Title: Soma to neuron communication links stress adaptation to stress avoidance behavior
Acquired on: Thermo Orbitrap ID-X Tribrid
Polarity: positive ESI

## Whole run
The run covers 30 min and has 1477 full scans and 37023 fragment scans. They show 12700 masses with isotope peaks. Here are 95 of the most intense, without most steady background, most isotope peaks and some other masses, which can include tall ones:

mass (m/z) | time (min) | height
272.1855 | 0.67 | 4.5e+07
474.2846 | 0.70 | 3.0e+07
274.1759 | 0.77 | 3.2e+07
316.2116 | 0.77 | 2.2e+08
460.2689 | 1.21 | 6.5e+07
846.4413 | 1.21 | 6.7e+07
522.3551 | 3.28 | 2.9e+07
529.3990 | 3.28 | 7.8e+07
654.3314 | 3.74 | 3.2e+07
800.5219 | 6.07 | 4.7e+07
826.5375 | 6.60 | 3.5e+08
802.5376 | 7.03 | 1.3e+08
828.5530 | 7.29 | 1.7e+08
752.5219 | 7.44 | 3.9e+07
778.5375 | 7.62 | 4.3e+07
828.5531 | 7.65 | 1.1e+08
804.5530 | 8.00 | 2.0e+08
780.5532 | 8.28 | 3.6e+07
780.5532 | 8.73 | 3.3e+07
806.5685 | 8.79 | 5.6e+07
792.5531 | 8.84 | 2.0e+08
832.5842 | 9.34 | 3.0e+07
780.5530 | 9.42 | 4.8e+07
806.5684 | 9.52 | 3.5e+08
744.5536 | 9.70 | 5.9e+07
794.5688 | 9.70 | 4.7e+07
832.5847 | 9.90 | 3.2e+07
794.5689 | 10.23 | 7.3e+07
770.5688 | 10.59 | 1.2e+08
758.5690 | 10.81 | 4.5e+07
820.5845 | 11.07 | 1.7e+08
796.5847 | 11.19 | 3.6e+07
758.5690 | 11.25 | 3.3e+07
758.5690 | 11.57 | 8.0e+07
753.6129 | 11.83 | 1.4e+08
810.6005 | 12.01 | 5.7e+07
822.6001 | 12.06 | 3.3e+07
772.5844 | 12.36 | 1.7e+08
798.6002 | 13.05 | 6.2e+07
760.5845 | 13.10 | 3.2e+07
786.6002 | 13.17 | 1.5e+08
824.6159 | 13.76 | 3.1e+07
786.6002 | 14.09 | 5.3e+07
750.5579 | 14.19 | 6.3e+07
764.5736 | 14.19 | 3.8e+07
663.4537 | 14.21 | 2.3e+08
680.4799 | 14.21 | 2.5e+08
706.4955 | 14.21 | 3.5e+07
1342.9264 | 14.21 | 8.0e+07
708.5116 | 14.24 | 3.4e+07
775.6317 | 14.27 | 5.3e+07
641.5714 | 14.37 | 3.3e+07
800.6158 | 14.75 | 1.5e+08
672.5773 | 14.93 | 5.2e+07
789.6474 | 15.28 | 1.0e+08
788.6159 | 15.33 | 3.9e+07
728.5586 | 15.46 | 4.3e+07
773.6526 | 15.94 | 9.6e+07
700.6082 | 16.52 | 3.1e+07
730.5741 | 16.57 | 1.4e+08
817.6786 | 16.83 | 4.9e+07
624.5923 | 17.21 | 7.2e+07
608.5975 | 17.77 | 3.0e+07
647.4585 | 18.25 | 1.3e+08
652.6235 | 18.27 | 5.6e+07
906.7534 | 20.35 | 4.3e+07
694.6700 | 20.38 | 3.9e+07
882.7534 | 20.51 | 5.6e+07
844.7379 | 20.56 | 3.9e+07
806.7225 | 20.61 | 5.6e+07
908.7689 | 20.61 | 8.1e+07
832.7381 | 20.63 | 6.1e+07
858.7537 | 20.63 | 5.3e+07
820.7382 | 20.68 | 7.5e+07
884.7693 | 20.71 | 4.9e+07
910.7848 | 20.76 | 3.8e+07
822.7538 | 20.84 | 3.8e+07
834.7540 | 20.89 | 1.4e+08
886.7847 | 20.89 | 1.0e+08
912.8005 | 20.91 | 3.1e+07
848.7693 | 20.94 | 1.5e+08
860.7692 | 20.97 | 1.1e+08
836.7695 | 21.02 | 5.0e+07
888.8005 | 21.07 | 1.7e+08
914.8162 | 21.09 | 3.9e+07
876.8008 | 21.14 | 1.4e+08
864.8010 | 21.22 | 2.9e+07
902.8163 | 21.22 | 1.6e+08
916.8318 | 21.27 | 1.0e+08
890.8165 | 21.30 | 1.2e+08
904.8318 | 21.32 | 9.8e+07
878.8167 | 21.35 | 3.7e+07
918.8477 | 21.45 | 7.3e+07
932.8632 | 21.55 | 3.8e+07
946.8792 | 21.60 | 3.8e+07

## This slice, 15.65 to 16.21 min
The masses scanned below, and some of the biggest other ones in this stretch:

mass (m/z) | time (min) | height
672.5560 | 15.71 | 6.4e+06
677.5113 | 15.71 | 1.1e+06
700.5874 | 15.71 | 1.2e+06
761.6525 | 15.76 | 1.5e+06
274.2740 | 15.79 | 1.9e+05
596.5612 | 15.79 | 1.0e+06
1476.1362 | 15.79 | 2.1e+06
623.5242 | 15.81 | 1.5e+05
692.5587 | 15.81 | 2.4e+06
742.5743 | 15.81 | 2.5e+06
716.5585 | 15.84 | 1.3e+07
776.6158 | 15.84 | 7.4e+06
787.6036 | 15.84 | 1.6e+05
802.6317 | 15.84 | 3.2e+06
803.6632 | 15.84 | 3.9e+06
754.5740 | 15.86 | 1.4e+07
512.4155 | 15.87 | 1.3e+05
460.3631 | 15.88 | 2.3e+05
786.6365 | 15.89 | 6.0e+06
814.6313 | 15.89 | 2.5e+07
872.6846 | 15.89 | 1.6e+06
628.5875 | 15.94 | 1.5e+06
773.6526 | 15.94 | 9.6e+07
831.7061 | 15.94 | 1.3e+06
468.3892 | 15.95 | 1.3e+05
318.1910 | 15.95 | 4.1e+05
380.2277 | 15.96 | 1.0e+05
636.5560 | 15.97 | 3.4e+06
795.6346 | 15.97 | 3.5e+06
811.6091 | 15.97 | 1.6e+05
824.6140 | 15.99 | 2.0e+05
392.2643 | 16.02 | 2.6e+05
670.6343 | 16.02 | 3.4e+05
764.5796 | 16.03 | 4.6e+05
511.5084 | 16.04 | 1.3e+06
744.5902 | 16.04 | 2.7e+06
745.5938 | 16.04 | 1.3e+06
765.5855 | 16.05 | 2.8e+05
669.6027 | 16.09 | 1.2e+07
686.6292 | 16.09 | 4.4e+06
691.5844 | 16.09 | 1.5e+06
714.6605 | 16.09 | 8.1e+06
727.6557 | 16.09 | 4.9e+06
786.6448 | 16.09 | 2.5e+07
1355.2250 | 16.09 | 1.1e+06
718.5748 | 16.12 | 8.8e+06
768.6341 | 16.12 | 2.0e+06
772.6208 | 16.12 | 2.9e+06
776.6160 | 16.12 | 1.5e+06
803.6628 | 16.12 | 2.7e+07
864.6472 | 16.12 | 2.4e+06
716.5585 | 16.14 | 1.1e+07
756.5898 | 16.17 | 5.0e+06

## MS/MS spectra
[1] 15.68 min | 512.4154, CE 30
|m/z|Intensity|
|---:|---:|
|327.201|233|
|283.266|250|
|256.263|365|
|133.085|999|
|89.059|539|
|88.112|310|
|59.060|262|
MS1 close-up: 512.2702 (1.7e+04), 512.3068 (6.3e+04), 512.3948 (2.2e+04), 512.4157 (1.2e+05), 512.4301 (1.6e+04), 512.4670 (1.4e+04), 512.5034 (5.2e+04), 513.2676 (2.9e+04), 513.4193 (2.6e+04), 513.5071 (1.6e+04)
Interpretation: Ion formula C26H58NO8+; adduct and structure open. Likely class: Organooxygen compounds.
Fragment ions:
  89.059 = C4H9O2+
  133.085 = C6H13O3+
  256.263 = C16H34NO+
  327.201 = C14H31O8+

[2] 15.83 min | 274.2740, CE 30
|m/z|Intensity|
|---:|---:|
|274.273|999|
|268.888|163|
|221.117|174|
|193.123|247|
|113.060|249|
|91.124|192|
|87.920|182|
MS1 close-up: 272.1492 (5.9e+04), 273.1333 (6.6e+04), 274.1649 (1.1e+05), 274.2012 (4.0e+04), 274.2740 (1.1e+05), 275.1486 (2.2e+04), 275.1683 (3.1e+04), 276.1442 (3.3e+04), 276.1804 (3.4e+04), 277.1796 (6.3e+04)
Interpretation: Tentative composition C16H36NO2+. The spectrum may be mixed.

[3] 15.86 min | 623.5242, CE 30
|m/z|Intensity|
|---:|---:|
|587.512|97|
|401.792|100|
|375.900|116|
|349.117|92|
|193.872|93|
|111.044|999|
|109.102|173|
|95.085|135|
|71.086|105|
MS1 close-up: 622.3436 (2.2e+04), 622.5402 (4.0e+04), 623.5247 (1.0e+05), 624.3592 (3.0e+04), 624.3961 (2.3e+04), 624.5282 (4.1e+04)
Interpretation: Ion C38H71O6+, likely [M+H]+ of C38H70O6; structure open.
Chance of each structure:
  0.46 CCCCCCCCCCCCCCCC(=O)OC1COC2C(OC(=O)CCCCCCCCCCCCCCC)COC12 as [M+H]+
  0.10 CC(C)CCCCCCCCCCCCC(=O)OC(CO)C1OCC(O)C1OC(=O)CCCCCCCCCCCCC(C)C as [M+H-H2O]+
  0.08 CCCCCCCCCCCCCCCC(=O)OC(CO)C1OCC(O)C1OC(=O)CCCCCCCCCCCCCCC as [M+H-H2O]+
  0.36 something else
Fragment ions:
  71.086 = C5H11+
  95.085 = C7H11+
  109.102 = C8H13+
  111.044 = C6H7O2+

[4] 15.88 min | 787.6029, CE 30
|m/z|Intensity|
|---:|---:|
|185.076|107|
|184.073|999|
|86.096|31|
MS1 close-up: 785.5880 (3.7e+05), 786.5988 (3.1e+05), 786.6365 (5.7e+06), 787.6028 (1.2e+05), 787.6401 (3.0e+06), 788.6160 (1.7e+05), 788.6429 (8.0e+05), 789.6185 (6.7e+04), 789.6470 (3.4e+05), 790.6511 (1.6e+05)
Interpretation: Ion formula C44H85NO8P+; adduct and structure open. Likely class: Glycerophospholipids. The selected precursor is its M+1 isotope peak. The spectrum may be mixed.

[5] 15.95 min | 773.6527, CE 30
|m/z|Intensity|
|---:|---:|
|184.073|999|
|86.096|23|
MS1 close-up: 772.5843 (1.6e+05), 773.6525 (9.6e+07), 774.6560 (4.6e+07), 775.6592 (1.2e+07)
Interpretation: [M+H]+ of SM 39:1;O2, C44H89N2O6P.
Fragment ions:
  184.073 = C5H15NO4P+

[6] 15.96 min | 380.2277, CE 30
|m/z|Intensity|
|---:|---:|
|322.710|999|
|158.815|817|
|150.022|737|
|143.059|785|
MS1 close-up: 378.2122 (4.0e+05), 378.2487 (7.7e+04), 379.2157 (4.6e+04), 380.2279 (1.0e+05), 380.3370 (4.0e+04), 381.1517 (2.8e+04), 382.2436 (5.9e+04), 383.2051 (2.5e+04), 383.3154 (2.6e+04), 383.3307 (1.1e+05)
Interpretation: Tentative composition C17H34NO8+. This ion alone may not settle the call. Much of the strong signal is not assigned to this ion.

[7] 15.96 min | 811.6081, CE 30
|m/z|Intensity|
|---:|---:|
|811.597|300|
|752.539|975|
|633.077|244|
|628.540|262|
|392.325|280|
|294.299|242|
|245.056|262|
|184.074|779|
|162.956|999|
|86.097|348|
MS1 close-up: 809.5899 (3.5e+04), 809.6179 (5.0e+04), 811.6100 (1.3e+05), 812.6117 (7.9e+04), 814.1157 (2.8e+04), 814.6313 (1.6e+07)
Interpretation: Comes out with scan 5, and the two masses fit one molecule, C44H89N2O6P, as [M+H]+ there and [M+K]+ here. So this ion is probably C44H89KN2O6P+.

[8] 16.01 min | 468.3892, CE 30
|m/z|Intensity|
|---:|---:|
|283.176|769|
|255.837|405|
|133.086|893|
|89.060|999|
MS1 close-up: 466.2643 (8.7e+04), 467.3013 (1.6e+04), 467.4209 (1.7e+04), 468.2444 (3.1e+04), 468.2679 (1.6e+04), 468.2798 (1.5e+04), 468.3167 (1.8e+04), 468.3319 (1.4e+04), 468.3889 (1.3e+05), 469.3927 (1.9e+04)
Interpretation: Ion C24H54NO7+, likely [M+NH4]+ of C24H50O7; structure open. Likely class: Organooxygen compounds.
Chance of each structure for C24H50O7 [M+NH4]+:
  0.26 Hexaethylene glycol monododecyl ether, CCCCCCCCCCCCOCCOCCOCCOCCOCCOCCO
  0.74 something else
Fragment ions:
  283.176 = C12H27O7+

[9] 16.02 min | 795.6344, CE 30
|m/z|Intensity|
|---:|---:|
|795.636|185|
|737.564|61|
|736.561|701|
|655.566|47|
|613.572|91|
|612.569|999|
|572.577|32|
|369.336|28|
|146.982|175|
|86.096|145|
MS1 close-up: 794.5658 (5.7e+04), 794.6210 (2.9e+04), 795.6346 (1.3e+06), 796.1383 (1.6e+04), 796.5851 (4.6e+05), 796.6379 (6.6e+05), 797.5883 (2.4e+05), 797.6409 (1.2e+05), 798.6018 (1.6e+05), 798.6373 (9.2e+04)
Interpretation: Elutes with scan 5, and the two masses fit one molecule, C44H89N2O6P, as [M+H]+ there and [M+Na]+ here. The ion is then C44H89N2NaO6P+.
Fragment ions:
  86.096 = C5H12N+
  146.982 = C2H5NaO4P+
  736.561 = C41H80NNaO6P+ loss of C3H9N
  795.636 = C44H89N2NaO6P+ precursor

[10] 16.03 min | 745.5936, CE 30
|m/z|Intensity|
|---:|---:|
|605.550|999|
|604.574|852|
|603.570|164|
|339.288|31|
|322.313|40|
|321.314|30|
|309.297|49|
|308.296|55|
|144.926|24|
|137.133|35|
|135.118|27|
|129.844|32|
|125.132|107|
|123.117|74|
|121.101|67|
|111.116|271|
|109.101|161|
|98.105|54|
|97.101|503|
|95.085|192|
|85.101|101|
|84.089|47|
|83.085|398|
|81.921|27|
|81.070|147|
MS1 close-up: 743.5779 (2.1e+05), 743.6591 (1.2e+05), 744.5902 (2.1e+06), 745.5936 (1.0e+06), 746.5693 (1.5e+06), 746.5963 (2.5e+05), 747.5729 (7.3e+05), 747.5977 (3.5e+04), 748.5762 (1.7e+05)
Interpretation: Ion formula C42H83NO7P+; adduct and structure open. Likely class: Glycerophospholipids. The selected precursor is its M+1 isotope peak.

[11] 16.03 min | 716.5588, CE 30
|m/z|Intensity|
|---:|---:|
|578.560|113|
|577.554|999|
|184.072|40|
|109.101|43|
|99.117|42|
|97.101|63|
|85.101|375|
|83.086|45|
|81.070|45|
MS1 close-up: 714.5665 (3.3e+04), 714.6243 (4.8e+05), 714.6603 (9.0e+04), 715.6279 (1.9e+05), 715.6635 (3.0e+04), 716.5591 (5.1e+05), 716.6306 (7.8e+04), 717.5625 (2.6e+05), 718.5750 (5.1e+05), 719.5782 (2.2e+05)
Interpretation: Tentative composition C40H79NO7P+. Likely class: Glycerophospholipids.
Fragment ions:
  81.070 = C6H9+
  83.086 = C6H11+
  85.101 = C6H13+
  97.101 = C7H13+
  99.117 = C7H15+
  109.101 = C8H13+
  577.554 = C38H73O3+

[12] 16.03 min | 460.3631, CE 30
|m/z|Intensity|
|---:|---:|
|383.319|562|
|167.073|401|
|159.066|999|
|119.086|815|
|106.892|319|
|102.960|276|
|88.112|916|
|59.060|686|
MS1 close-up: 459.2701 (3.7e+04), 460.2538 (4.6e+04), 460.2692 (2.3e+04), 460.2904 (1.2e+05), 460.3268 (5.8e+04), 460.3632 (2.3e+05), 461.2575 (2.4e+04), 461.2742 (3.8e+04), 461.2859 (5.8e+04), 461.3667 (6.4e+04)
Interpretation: Ion formula C25H50NO6+; adduct and structure open. A better scan would help confirm this. The spectrum may be mixed.
Fragment ions:
  119.086 = C9H11+
  159.066 = C7H11O4+

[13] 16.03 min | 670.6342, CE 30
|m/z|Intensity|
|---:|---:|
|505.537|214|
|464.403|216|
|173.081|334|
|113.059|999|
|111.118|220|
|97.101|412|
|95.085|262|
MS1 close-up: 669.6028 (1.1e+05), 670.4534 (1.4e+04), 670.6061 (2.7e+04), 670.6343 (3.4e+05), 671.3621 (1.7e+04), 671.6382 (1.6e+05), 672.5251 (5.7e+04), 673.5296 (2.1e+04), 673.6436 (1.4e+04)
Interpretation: Tentative composition C41H84NO5+.
Fragment ions:
  95.085 = C7H11+
  97.101 = C7H13+
  113.059 = C6H9O2+
  173.081 = C8H13O4+

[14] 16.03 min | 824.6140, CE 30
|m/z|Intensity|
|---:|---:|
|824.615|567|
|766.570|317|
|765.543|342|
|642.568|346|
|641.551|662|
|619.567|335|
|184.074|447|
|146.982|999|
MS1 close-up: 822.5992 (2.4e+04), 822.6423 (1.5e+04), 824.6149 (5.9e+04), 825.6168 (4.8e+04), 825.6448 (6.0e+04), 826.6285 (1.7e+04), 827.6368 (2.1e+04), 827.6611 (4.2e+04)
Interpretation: Probably PC 37:1, C45H88NO8P, as [M+Na]+.
Fragment ions:
  146.982 = C2H5NaO4P+
  766.570 = C42H82NNaO7P+ loss of C3H6O
  824.615 = C45H88NNaO8P+ precursor

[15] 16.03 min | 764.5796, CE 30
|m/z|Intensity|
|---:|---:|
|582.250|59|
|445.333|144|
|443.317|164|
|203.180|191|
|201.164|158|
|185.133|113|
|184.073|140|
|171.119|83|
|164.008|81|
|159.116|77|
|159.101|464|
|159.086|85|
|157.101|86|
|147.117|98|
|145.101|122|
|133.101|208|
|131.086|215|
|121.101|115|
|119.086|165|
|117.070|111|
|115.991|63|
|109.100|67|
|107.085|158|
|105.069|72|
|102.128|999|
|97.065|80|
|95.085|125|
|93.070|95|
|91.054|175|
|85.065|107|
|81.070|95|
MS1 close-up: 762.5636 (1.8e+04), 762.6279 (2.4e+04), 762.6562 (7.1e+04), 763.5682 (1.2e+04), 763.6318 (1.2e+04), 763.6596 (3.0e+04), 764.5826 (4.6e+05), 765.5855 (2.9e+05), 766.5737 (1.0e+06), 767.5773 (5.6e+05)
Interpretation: Tentative composition C48H78NO6+. Likely class: Glycerolipids. A better scan would help confirm this.
Fragment ions:
  81.070 = C6H9+
  85.065 = C5H9O+
  91.054 = C7H7+
  93.070 = C7H9+
  95.085 = C7H11+
  97.065 = C6H9O+
  105.069 = C8H9+
  107.085 = C8H11+
  109.100 = C8H13+
  117.070 = C9H9+
  119.086 = C9H11+
  121.101 = C9H13+
  131.086 = C10H11+
  133.101 = C10H13+
  145.101 = C11H13+
  147.117 = C11H15+
  157.101 = C12H13+
  159.101 = C8H15O3+
  159.116 = C12H15+
  185.133 = C14H17+
  201.164 = C15H21+
  203.180 = C15H23+
  443.317 = C31H41NO+•
  445.333 = C31H43NO+•

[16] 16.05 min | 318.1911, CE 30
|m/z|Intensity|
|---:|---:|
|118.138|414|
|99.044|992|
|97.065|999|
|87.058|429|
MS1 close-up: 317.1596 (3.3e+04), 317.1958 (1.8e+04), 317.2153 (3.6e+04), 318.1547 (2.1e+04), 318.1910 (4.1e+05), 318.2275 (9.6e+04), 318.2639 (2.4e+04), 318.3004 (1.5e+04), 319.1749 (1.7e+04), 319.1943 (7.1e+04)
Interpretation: Tentative composition C15H28NO6+.
Fragment ions:
  97.065 = C6H9O+
  99.044 = C5H7O2+

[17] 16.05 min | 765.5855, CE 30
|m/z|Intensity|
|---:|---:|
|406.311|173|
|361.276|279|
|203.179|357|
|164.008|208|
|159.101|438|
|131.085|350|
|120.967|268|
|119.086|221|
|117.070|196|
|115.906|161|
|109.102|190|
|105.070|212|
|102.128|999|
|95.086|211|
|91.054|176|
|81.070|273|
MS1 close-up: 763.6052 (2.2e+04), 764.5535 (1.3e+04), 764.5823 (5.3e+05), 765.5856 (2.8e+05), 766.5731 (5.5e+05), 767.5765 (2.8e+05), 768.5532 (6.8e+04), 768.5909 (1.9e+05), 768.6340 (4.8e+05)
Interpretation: Tentative composition C48H78NO6+. Likely class: Glycerolipids. The selected precursor is its M+1 isotope peak.

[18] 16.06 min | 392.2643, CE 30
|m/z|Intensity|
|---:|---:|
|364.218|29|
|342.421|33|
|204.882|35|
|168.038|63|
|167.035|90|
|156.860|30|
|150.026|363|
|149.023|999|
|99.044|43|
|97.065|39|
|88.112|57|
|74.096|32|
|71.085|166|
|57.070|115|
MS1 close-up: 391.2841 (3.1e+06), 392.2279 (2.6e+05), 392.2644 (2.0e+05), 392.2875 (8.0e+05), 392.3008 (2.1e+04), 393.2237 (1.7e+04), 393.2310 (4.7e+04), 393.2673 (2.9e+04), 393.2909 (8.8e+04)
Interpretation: Tentative composition C19H38NO7+. This ion alone may not settle the call. The spectrum may be mixed.
Fragment ions:
  57.070 = C4H9+
  71.085 = C5H11+
  88.112 = C5H14N+
  99.044 = C5H7O2+
  149.023 = C8H5O3+

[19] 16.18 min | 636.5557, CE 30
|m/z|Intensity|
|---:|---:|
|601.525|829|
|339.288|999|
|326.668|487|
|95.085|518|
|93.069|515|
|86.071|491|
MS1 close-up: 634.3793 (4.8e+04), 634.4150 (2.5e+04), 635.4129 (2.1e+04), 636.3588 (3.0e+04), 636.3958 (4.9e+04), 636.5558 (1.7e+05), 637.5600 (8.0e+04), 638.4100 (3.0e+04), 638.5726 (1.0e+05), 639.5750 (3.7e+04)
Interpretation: Ion C39H74NO5+, likely [M+NH4]+ of C39H70O5; structure open. Likely class: Glycerolipids.
Fragment ions:
  93.069 = C7H9+
  95.085 = C7H11+
  339.288 = C21H39O3+

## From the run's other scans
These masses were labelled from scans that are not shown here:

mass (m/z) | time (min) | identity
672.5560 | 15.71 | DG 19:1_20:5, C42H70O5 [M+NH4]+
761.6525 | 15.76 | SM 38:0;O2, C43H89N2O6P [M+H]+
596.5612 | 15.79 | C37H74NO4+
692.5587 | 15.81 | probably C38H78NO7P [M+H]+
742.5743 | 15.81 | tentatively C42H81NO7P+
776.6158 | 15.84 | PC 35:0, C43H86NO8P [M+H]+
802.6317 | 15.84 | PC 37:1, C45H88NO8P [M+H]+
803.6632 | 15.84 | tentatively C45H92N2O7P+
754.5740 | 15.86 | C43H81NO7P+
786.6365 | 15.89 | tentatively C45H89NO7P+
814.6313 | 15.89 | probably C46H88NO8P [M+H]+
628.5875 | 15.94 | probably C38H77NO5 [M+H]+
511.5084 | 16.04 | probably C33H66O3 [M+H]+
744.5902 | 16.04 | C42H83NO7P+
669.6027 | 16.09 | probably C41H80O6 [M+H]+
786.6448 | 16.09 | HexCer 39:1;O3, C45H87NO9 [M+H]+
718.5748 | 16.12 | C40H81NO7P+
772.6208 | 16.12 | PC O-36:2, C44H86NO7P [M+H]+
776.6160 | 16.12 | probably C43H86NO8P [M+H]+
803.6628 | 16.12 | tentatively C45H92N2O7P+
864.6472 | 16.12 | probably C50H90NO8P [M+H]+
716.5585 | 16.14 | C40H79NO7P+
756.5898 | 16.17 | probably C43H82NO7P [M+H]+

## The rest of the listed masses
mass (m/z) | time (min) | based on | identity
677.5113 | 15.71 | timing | probably [M+Na]+ of the molecule that gives 672.5560 (DG 19:1_20:5)
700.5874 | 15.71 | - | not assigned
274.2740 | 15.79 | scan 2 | tentatively C16H36NO2+ (the spectrum may be mixed)
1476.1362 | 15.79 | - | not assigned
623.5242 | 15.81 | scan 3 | probably C38H70O6 [M+H]+
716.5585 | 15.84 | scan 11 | tentatively C40H79NO7P+
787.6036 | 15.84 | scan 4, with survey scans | probably an isotope peak of 786.6000
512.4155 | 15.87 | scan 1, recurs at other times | C26H58NO8+ (perhaps background, or a peak's tail)
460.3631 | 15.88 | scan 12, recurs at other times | probably C25H50NO6+ (the spectrum may be mixed) (perhaps background, or a peak's tail)
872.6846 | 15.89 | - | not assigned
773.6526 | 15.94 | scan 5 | SM 39:1;O2, C44H89N2O6P [M+H]+
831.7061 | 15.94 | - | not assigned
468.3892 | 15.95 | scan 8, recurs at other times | probably C24H50O7 [M+NH4]+ (perhaps background, or a peak's tail)
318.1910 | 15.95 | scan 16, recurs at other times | tentatively C15H28NO6+ (perhaps background, or a peak's tail)
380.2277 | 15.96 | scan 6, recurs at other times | tentatively C17H34NO8+ (the spectrum may be mixed) (perhaps background, or a peak's tail)
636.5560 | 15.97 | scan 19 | probably C39H70O5 [M+NH4]+
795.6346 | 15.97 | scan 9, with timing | probably [M+Na]+ of the molecule that gives 773.6526 (SM 39:1;O2)
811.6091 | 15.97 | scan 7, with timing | probably [M+K]+ of the molecule that gives 773.6526 (SM 39:1;O2)
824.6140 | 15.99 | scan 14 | likely PC 37:1, C45H88NO8P [M+Na]+
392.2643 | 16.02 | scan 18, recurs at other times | tentatively C19H38NO7+ (the spectrum may be mixed) (perhaps background, or a peak's tail)
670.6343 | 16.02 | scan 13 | tentatively C41H84NO5+
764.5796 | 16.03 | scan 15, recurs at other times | tentatively C48H78NO6+ (perhaps background, or a peak's tail)
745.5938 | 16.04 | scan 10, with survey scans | probably an isotope peak of 744.5902
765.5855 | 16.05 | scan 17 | perhaps an isotope peak of C48H78NO6+
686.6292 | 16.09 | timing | probably [M+NH4]+ of the molecule that gives 669.6027 (C41H80O6)
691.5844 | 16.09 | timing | probably [M+Na]+ of the molecule that gives 669.6027 (C41H80O6)
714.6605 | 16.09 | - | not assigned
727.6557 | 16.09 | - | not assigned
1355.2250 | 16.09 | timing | probably [2M+NH4]+ of the molecule that gives 669.6027 (C41H80O6)
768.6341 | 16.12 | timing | probably [M+H-H2O]+ of the molecule that gives 786.6448 (HexCer 39:1;O3)

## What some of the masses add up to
- At 15.71 min, 2 masses probably come from one molecule, DG 19:1_20:5 (C42H70O5): 672.5560 [M+NH4]+ and 677.5113 [M+Na]+.
- At 15.94 min, 3 masses probably come from one molecule, SM 39:1;O2 (C44H89N2O6P): 773.6526 [M+H]+, 795.6346 [M+Na]+ and 811.6091 [M+K]+.
- At 16.09 min, 2 masses probably come from one molecule, HexCer 39:1;O3 (C45H87NO9): 786.6448 [M+H]+ and 768.6341 [M+H-H2O]+.
- At 16.09 min, 4 masses probably come from one molecule, C41H80O6: 669.6027 [M+H]+, 691.5844 [M+Na]+, 686.6292 [M+NH4]+ and 1355.2250 [2M+NH4]+.